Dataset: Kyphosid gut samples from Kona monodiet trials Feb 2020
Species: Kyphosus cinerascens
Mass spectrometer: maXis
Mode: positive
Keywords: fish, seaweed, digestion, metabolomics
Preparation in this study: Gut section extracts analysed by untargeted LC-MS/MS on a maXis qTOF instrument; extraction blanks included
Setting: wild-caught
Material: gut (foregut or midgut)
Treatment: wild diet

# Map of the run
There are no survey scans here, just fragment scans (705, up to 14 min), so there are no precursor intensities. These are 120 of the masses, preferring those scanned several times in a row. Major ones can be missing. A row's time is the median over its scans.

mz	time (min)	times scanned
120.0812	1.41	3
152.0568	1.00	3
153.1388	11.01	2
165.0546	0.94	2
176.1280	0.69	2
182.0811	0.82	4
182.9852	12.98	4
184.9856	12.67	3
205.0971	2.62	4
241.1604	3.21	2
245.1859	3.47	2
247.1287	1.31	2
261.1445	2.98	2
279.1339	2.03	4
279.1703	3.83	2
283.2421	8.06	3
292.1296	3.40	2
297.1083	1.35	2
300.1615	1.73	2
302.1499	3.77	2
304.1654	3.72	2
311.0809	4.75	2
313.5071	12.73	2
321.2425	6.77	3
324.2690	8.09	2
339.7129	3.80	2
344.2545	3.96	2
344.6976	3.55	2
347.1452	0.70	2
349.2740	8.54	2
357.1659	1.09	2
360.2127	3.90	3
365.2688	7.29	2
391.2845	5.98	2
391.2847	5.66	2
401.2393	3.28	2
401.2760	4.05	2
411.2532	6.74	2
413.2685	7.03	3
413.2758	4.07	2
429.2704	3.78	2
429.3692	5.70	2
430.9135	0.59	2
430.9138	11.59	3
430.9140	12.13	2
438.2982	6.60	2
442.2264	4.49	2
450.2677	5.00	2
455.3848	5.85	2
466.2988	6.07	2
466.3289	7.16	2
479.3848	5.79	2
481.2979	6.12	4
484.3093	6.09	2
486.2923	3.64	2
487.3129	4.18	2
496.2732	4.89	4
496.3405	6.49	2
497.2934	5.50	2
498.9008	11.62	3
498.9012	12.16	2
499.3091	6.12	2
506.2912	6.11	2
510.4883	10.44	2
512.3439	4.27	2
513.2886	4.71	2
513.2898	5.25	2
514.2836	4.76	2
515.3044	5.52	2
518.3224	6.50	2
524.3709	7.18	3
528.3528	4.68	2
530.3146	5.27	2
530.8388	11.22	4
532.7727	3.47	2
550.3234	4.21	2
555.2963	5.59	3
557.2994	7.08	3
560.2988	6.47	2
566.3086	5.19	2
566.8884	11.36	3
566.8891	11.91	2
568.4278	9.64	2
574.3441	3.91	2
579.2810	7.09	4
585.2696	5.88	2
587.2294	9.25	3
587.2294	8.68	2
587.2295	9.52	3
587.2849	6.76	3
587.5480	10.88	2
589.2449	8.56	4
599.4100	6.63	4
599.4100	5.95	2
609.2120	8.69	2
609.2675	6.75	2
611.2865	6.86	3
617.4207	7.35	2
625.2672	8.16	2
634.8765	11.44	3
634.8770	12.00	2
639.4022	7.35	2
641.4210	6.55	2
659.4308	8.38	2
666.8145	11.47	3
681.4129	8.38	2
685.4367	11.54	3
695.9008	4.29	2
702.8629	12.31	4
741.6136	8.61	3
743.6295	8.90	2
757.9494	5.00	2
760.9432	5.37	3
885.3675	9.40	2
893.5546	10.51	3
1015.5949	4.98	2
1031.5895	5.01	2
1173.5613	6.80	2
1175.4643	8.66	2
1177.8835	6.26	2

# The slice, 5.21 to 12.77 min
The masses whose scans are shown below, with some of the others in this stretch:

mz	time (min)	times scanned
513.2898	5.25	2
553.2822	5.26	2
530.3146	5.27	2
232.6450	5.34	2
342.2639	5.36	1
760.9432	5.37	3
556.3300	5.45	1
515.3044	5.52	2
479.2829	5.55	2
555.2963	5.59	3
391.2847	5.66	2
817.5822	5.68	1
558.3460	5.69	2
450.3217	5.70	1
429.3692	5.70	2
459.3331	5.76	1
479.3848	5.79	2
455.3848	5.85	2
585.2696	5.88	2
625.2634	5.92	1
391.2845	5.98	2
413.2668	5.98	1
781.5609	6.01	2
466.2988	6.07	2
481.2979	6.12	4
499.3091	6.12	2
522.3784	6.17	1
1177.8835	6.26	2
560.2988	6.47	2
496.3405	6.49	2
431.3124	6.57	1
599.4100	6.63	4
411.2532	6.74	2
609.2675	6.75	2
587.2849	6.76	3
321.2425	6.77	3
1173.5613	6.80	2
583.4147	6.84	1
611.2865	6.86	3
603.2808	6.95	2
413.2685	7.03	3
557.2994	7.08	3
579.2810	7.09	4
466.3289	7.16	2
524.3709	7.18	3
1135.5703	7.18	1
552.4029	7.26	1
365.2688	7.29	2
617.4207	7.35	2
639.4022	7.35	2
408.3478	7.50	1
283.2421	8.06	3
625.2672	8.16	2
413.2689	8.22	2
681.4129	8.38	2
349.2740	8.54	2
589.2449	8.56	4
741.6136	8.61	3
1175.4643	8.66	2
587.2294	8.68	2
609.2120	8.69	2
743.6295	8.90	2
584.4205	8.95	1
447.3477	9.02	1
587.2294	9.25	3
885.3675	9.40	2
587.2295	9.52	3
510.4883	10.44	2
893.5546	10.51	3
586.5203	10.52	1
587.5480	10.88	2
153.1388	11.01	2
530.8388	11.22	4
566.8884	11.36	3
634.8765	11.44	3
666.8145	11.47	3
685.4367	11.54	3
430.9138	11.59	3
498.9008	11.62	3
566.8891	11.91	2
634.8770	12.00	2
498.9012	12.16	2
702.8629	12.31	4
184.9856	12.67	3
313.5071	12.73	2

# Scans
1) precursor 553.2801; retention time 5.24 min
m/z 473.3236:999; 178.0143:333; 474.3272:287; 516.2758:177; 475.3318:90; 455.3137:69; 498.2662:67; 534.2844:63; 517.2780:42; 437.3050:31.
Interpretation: Ion formula C27H46NaO8S+; adduct and structure open. Confidence 0.95. Likely class: Steroids and steroid derivatives. Another ion of the same compound would help confirm this.
Peaks: 455.3137: C27H44NaO4+; 473.3236: C27H46NaO5+; 516.2758: C26H44O8S+•

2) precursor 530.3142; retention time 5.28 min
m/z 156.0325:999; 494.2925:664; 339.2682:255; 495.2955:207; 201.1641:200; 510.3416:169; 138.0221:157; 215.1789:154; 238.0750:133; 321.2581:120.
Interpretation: Likely formula C27H47NO7S ([M+H]+, ion C27H48NO7S+). Confidence 0.98. Likely class: Steroids and steroid derivatives.
Ranked candidates for C27H47NO7S [M+H]+: 0.13 CC(CCC(=O)NC(CO)CS(=O)(=O)O)C1CCC2C3CCC4CC(O)CCC4(C)C3CC(O)C12C; 0.10 CC(CCC(=O)NC(CO)CS(=O)(=O)O)C1CCC2C3C(O)CC4CC(O)CCC4(C)C3CCC12C (in silico); 0.04 CC(CCC(=O)NCC(O)CS(=O)(=O)O)C1CCC2C3C(O)CC4CC(O)CCC4(C)C3CCC12C (in silico); 0.73 something else
Peaks: 138.0221: C3H8NO3S+; 156.0325: C3H10NO4S+; 201.1641: C15H21+; 215.1789: C16H23+; 238.0750: C8H16NO5S+; 321.2581: C24H33+; 339.2682: C24H35O+; 494.2925: C27H44NO5S+

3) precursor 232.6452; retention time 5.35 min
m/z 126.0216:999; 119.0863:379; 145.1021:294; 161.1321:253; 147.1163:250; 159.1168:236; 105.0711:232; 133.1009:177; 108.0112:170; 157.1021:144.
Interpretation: No confident match or formula.

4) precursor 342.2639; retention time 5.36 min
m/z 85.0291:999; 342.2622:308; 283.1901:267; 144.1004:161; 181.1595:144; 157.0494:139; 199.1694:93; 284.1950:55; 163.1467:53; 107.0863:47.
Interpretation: Ion formula C19H36NO4+; adduct and structure open. Confidence 1.00. Likely class: Fatty Acyls.
Peaks: 85.0291: C4H5O2+; 107.0863: C8H11+; 157.0494: C7H9O4+; 181.1595: C12H21O+; 199.1694: C12H23O2+; 283.1901: C16H27O4+; 342.2622: precursor

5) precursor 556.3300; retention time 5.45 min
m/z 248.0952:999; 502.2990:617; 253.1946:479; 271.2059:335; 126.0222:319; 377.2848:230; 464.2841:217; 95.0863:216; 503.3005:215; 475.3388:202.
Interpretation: Ion formula C29H50NO7S+; adduct and structure open. Confidence 0.95. Likely class: Steroids and steroid derivatives.
Ranked candidates for C29H51NO8S [M+H-H2O]+: 0.13 CC(CCC(O)C(C)C1C(O)CC2C3C(O)CC4CC(O)CCC4(C)C3CCC21C)C(=O)NCCS(=O)(=O)O (in silico); 0.87 something else
Peaks: 95.0863: C7H11+; 126.0222: C2H8NO3S+; 248.0952: C10H18NO4S+; 253.1946: C19H25+; 271.2059: C19H27O+; 377.2848: C27H37O+; 464.2841: C26H42NO4S+; 502.2990: C29H44NO4S+

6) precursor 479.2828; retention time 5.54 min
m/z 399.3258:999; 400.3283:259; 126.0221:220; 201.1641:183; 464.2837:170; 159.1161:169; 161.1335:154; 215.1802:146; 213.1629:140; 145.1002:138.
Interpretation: Ion formula C27H43O5S+; adduct and structure open. Another ion of the same compound would help confirm this. Confidence 0.97.
Peaks: 159.1161: C12H15+; 161.1335: C12H17+; 201.1641: C15H21+; 215.1802: C16H23+; 399.3258: C27H43O2+

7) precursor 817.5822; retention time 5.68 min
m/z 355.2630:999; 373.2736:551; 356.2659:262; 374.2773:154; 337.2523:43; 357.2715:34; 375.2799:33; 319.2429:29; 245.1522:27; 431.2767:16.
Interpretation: Ion formula C48H81O10+; adduct and structure open. Confidence 1.00. Likely class: Steroids and steroid derivatives.
Peaks: 337.2523: C24H33O+; 355.2630: C24H35O2+; 373.2736: C24H37O3+

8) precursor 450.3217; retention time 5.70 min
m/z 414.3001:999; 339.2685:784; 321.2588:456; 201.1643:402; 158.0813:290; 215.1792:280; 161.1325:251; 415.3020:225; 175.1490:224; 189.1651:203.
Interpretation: [M+H]+ of C26H43NO5. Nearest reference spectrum Glycoursodeoxycholic acid, CC(CCC(=O)NCC(=O)O)C1CCC2C3C(O)CC4CC(O)CCC4(C)C3CCC12C; the fit is partial, so an isomer is as likely. The isomer glycodeoxycholic acid (CC(CCC(=O)NCC(=O)O)C1CCC2C3CCC4CC(O)CCC4(C)C3CC(O)C12C) fits about as well.
Peaks: 158.0813: C7H12NO3+; 161.1325: C12H17+; 175.1490: C13H19+; 201.1643: C15H21+; 215.1792: C16H23+; 321.2588: C24H33+; 339.2685: C24H35O+; 414.3001: C26H40NO3+

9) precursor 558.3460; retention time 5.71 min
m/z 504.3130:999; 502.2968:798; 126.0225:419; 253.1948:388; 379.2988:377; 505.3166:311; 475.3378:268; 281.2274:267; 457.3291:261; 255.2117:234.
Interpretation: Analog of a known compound (CC(CCC(O)C(C)C(=O)NCCS(=O)(=O)O)C1CCC2C3C(O)CC4CC(O)CCC4(C)C3CC(O)C12C); mass difference -15.9949, -O. So [M+H]+ of C29H51NO7S. Suggests one oxygen fewer (a deoxy form). Treat the relationship as a lead only.
Peaks: 126.0225: C2H8NO3S+; 253.1948: C19H25+; 255.2117: C19H27+; 281.2274: C21H29+; 379.2988: C27H39O+; 502.2968: C26H46O7S+•

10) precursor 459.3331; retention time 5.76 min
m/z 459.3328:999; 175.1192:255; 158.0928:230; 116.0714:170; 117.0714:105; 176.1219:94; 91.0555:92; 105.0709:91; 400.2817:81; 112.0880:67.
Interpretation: Likely formula C26H42N4O3 ([M+H]+, ion C26H43N4O3+). Confidence 0.95. Likely class: Carboxylic acids and derivatives.
Peaks: 105.0709: C8H9+; 116.0714: C5H10NO2+; 158.0928: C6H12N3O2+; 175.1192: C6H15N4O2+; 459.3328: precursor

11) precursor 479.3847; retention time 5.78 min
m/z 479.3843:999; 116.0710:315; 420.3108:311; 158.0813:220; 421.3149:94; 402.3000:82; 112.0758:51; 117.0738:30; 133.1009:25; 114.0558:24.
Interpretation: Tentative composition C28H51N2O4+. Confidence 0.88.
Peaks: 112.0758: C6H10NO+; 114.0558: C5H8NO2+; 116.0710: C5H10NO2+; 133.1009: C10H13+; 158.0813: C7H12NO3+; 402.3000: C25H40NO3+; 420.3108: C25H42NO4+; 479.3843: precursor

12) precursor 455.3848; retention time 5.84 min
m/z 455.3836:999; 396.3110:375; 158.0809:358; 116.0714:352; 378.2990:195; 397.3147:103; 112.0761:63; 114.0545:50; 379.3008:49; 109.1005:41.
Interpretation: Ion formula C26H51N2O4+; adduct and structure open. Confidence 1.00. Likely class: Carboxylic acids and derivatives.
Peaks: 109.1005: C8H13+; 112.0761: C6H10NO+; 114.0545: C5H8NO2+; 116.0714: C5H10NO2+; 158.0809: C7H12NO3+; 396.3110: C23H42NO4+; 455.3836: precursor

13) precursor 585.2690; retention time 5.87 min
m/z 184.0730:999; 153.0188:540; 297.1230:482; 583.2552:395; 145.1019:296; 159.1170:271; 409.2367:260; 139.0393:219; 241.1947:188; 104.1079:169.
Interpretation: Precursor loses C6H8O6 to 409.2367. Fragments with one fitting formula: 159.1170 C12H15+, 139.0393 C7H7O3+.

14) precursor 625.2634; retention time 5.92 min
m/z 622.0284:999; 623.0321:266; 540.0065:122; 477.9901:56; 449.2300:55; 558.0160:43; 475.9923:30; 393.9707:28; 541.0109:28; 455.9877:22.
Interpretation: Tentative composition C32H42NaO11+. Another ion of the same compound would help confirm this. Some main peaks are unassigned, so the spectrum may be mixed.

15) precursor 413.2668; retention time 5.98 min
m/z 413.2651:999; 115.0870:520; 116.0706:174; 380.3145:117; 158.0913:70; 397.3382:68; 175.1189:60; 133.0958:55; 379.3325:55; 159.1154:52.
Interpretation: Tentative composition C24H38NaO4+. This scan alone may not settle the call.

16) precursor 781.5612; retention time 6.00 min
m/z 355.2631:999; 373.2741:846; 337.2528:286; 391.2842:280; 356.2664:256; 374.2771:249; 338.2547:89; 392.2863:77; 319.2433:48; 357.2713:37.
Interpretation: Ion formula C48H77O8+; adduct and structure open. Confidence 1.00. Likely class: Steroids and steroid derivatives.
Peaks: 319.2433: C24H31+; 337.2528: C24H33O+; 355.2631: C24H35O2+; 373.2741: C24H37O3+; 391.2842: C24H39O4+

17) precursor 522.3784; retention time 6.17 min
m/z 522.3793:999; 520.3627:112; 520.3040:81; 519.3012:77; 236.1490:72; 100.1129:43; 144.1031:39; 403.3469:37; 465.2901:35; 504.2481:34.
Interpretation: lyso-DGTS or lyso-DGTA betaine lipid; LDGTS 20:4; C30H51NO6; [M+H]+.
Peaks: 100.1129: C6H14N+; 144.1031: C7H14NO2+; 236.1490: C10H22NO5+; 522.3793: precursor

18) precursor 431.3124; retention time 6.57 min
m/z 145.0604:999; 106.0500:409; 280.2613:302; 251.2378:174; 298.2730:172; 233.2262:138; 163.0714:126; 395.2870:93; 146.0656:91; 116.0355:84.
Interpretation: Fragments with one fitting formula: 145.0604 C5H9N2O3+, 106.0500 C3H8NO3+.

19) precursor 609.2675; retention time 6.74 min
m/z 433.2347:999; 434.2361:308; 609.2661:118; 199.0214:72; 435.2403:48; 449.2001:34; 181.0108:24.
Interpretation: Likely formula C32H42O10 ([M+Na]+, ion C32H42NaO10+). Confidence 0.88.
Peaks: 199.0214: C6H8NaO6+; 433.2347: C26H34NaO4+; 609.2661: precursor

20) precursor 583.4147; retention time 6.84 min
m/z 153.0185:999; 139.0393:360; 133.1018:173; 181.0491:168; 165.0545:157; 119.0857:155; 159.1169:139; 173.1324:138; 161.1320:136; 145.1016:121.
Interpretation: Tentative composition C40H55O3+. Another ion of the same compound would help confirm this. Confidence 0.54.
Peaks: 119.0857: C9H11+; 133.1018: C10H13+; 139.0393: C7H7O3+; 145.1016: C11H13+; 159.1169: C12H15+; 161.1320: C12H17+; 165.0545: C9H9O3+; 173.1324: C13H17+

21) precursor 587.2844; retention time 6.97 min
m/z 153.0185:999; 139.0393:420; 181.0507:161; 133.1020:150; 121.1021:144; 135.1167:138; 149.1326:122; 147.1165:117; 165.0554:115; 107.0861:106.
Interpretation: This mass peaks at the same time as that of scan 19, and the two masses fit one molecule, C32H42O10, as [M+Na]+ there and [M+H]+ here. The ion is then C32H43O10+.
Peaks: 107.0861: C8H11+; 121.1021: C9H13+; 133.1020: C10H13+; 135.1167: C10H15+; 139.0393: C7H7O3+; 147.1165: C11H15+; 149.1326: C11H17+; 153.0185: C7H5O4+; 165.0554: C9H9O3+; 181.0507: C9H9O4+

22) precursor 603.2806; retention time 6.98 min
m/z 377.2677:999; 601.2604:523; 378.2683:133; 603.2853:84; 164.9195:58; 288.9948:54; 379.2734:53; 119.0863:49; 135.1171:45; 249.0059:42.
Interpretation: Likely the lipid SQMG 18:2 (C27H48O11S, [M+Na]+). Confidence 0.73.
Peaks: 119.0863: C9H11+; 135.1171: C10H15+; 249.0059: C8H9O7S+; 377.2677: C21H38NaO4+; 603.2853: precursor

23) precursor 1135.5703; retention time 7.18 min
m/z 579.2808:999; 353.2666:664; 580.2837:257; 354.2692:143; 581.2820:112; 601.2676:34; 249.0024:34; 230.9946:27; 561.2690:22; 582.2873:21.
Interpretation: Tentative composition C50H96NaO22S2+. Some main peaks are unassigned, so the spectrum may be mixed.

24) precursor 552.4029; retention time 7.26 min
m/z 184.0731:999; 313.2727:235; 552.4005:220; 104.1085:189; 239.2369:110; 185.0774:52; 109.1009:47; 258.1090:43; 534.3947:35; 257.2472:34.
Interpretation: Level 3: LPC 20:0 | C28H58NO7P | [M+H]+. Branching and the place of the chain on the backbone are not determined.
Peaks: 109.1009: C8H13+; 184.0731: C5H15NO4P+; 239.2369: C16H31O+; 552.4005: precursor

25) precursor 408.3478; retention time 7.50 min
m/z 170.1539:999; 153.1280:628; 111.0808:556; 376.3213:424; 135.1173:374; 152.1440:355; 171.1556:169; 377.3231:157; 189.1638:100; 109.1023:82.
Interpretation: Likely formula C25H45NO3 ([M+H]+, ion C25H46NO3+). Confidence 0.78.
Peaks: 111.0808: C7H11O+; 135.1173: C10H15+; 152.1440: C10H18N+; 153.1280: C10H17O+; 170.1539: C10H20NO+; 189.1638: C14H21+; 376.3213: C24H42NO2+

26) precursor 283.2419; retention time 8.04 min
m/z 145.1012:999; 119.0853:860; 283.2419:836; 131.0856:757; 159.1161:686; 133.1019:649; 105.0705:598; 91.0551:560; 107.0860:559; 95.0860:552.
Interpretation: Tentative composition C21H31+. Confidence 0.54.
Peaks: 91.0551: C7H7+; 95.0860: C7H11+; 105.0705: C8H9+; 107.0860: C8H11+; 119.0853: C9H11+; 131.0856: C10H11+; 133.1019: C10H13+; 145.1012: C11H13+; 159.1161: C12H15+; 283.2419: precursor

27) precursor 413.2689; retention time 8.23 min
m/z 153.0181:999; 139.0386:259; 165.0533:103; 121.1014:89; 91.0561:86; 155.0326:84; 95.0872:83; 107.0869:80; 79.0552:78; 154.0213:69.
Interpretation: [M+H]+ of C26H36O4; a weak lead is Moniliferanone B, CCCCCC=CCC=CCC=CCC=CCCCC(=O)c1c(O)cc(O)cc1O or something close to it. Confidence 0.52.
Ranked candidates for C26H36O4 [M+H]+: 0.42 Moniliferanone B, CCCCCC=CCC=CCC=CCC=CCCCC(=O)c1c(O)cc(O)cc1O; 0.58 something else
Peaks: 79.0552: C6H7+; 121.1014: C9H13+; 139.0386: C7H7O3+; 153.0181: C7H5O4+

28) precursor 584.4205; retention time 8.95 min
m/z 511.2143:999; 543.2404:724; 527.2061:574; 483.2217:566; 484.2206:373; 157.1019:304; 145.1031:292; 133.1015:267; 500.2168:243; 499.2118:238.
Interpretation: Fragments with one fitting formula: 157.1019 C12H13+, 133.1015 C10H13+.

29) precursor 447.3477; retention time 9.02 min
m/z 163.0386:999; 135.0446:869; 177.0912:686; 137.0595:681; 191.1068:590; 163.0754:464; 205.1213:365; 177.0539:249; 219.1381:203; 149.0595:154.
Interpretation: Ranked ion formulas (unconfirmed): C28H47O4+, score 0.60. Under C28H47O4+: assigned ions: 219.1381 C14H19O2+, 191.1068 C12H15O2+, 177.0912 C11H13O2+, 177.0539 C10H9O3+, 163.0754 C10H11O2+, 163.0386 C9H7O3+, 149.0595 C9H9O2+, 137.0595 C8H9O2+, 135.0446 C8H7O2+.

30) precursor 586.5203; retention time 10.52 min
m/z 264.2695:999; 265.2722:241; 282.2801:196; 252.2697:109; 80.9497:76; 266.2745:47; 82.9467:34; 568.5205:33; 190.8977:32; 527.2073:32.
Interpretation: Likely formula C38H67NO3 ([M+H]+, ion C38H68NO3+). This scan alone may not settle the call. Confidence 0.80.
Peaks: 252.2697: C17H34N+; 264.2695: C18H34N+; 282.2801: C18H36NO+

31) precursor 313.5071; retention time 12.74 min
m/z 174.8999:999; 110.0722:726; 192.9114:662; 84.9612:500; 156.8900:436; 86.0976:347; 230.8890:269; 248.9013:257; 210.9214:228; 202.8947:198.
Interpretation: Likely inorganic or metal-containing ion. Confidence 0.80.

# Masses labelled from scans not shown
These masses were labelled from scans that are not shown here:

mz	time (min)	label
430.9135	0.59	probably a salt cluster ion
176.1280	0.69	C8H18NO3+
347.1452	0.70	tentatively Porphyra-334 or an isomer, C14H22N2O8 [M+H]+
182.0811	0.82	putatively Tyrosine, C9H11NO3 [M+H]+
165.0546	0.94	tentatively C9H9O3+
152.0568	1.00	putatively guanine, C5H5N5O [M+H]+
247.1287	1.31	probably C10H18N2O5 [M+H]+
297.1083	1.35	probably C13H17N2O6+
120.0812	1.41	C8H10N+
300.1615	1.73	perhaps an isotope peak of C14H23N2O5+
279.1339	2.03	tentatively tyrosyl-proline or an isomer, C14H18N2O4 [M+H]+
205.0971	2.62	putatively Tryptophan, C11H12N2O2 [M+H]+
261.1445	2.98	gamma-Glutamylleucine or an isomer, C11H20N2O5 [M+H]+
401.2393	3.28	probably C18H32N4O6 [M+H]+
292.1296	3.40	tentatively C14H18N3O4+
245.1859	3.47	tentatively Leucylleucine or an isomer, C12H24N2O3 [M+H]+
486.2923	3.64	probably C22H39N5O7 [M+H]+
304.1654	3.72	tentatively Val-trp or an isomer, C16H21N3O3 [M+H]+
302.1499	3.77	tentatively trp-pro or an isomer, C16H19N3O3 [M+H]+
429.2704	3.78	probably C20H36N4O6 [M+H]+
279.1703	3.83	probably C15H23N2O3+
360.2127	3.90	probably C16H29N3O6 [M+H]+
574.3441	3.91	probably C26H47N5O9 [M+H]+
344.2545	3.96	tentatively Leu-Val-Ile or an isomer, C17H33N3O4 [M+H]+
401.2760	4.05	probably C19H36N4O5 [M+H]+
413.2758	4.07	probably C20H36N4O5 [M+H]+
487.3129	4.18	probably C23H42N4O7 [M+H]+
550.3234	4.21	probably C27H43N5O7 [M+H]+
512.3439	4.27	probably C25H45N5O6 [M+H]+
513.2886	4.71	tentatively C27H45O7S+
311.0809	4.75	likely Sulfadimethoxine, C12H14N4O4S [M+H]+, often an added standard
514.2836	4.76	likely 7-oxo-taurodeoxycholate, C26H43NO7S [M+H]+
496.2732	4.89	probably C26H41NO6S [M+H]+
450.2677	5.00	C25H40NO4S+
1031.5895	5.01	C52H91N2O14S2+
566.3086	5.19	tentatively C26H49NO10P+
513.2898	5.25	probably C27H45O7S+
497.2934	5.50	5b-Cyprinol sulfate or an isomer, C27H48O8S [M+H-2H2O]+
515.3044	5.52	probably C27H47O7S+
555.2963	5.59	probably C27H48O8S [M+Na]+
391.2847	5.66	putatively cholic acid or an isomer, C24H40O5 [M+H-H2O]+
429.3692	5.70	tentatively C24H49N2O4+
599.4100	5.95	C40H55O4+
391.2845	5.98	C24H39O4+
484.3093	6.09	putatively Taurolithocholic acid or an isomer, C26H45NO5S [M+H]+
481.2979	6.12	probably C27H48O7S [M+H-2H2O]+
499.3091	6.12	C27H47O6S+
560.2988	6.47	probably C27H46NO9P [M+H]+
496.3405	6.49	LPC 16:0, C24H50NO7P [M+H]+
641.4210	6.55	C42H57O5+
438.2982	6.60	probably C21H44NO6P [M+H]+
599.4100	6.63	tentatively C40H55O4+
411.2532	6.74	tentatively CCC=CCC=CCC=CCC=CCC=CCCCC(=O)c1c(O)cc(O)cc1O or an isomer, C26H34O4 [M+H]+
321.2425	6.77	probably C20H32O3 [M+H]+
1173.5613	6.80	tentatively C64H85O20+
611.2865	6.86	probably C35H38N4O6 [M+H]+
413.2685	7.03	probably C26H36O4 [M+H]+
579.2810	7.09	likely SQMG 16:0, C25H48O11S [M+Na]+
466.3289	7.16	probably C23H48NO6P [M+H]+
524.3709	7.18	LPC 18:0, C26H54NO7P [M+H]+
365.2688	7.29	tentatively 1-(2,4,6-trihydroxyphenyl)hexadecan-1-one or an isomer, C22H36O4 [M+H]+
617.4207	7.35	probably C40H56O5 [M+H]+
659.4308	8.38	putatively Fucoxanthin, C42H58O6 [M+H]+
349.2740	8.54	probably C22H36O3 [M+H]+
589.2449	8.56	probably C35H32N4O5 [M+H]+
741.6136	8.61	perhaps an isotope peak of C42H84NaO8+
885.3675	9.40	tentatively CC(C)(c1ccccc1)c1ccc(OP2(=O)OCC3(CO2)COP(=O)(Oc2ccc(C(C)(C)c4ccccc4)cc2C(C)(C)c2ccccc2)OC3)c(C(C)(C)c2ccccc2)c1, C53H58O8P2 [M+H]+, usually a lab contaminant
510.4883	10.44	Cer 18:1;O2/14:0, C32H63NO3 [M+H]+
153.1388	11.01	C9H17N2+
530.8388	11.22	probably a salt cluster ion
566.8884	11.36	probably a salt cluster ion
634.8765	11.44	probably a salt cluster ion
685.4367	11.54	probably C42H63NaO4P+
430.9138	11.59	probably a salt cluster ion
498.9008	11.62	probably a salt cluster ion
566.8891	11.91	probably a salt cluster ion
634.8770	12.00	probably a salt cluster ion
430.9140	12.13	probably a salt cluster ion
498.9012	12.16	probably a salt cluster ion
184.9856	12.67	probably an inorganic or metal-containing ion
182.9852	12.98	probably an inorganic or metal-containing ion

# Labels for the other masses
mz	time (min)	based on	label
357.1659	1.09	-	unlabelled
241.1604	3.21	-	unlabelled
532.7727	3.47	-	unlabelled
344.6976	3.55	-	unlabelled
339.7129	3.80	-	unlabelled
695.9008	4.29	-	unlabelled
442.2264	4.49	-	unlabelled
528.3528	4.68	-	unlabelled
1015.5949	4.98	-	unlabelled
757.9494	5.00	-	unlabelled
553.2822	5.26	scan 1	probably C27H46NaO8S+
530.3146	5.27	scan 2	probably C27H47NO7S [M+H]+
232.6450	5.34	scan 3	unlabelled
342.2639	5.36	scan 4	C19H36NO4+
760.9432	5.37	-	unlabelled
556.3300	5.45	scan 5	C29H50NO7S+
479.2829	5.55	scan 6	probably C27H43O5S+
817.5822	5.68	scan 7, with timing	probably [2M+H]+ of the molecule that gives 391.2847 (putatively cholic acid or an isomer)
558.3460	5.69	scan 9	probably C29H51NO7S [M+H]+
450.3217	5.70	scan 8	tentatively Glycoursodeoxycholic acid or an isomer, C26H43NO5 [M+H]+
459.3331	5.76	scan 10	probably C26H42N4O3 [M+H]+
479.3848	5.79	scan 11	tentatively C28H51N2O4+
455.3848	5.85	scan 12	C26H51N2O4+
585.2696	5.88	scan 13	unlabelled
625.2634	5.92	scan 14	tentatively C32H42NaO11+ (the spectrum may be mixed)
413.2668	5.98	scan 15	tentatively C24H38NaO4+
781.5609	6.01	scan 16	C48H77O8+
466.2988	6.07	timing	probably [M+H-H2O]+ of the molecule that gives 484.3093 (putatively Taurolithocholic acid or an isomer)
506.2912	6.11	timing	probably [M+Na]+ of the molecule that gives 484.3093 (putatively Taurolithocholic acid or an isomer)
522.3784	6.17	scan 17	LDGTS 20:4, C30H51NO6 [M+H]+
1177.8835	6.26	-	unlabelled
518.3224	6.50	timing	probably [M+Na]+ of the molecule that gives 496.3405 (LPC 16:0)
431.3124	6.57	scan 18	unlabelled
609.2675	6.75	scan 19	probably C32H42O10 [M+Na]+
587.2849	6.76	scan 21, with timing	probably [M+H]+ of the molecule that gives 609.2675 (C32H42O10)
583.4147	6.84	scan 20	tentatively C40H55O3+
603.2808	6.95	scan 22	likely SQMG 18:2, C27H48O11S [M+Na]+
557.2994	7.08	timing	probably [M+H]+ of the molecule that gives 579.2810 (likely SQMG 16:0)
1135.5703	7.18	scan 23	tentatively C50H96NaO22S2+ (the spectrum may be mixed)
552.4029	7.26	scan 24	LPC 20:0, C28H58NO7P [M+H]+
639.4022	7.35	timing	probably [M+Na]+ of the molecule that gives 617.4207 (C40H56O5)
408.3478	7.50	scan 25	probably C25H45NO3 [M+H]+
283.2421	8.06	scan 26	tentatively C21H31+
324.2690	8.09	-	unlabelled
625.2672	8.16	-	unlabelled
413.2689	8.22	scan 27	tentatively Moniliferanone B or an isomer, C26H36O4 [M+H]+
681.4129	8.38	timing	probably [M+Na]+ of the molecule that gives 659.4308 (putatively Fucoxanthin)
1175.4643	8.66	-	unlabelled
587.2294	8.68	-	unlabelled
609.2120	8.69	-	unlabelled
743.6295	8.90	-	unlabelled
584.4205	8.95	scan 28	unlabelled
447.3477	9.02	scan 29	unlabelled
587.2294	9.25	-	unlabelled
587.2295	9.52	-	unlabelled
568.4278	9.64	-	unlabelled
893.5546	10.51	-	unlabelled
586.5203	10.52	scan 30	probably C38H67NO3 [M+H]+
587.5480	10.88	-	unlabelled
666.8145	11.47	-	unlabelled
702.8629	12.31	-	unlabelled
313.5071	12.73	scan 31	probably an inorganic or metal-containing ion

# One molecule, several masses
- At 5.66 min, 2 masses probably come from one molecule, putatively cholic acid or an isomer (C24H40O5): 391.2847 [M+H-H2O]+ and 817.5822 [2M+H]+.
- At 6.09 min, 3 masses probably come from one molecule, putatively Taurolithocholic acid or an isomer (C26H45NO5S): 484.3093 [M+H]+, 506.2912 [M+Na]+ and 466.2988 [M+H-H2O]+.
- At 6.49 min, 2 masses probably come from one molecule, LPC 16:0 (C24H50NO7P): 496.3405 [M+H]+ and 518.3224 [M+Na]+.
- At 6.75 min, 2 masses probably come from one molecule, C32H42O10: 609.2675 [M+Na]+ and 587.2849 [M+H]+.
- At 7.09 min, 2 masses probably come from one molecule, likely SQMG 16:0 (C25H48O11S): 579.2810 [M+Na]+ and 557.2994 [M+H]+.
- At 7.35 min, 2 masses probably come from one molecule, C40H56O5: 617.4207 [M+H]+ and 639.4022 [M+Na]+.
- At 8.38 min, 2 masses probably come from one molecule, putatively Fucoxanthin (C42H58O6): 659.4308 [M+H]+ and 681.4129 [M+Na]+.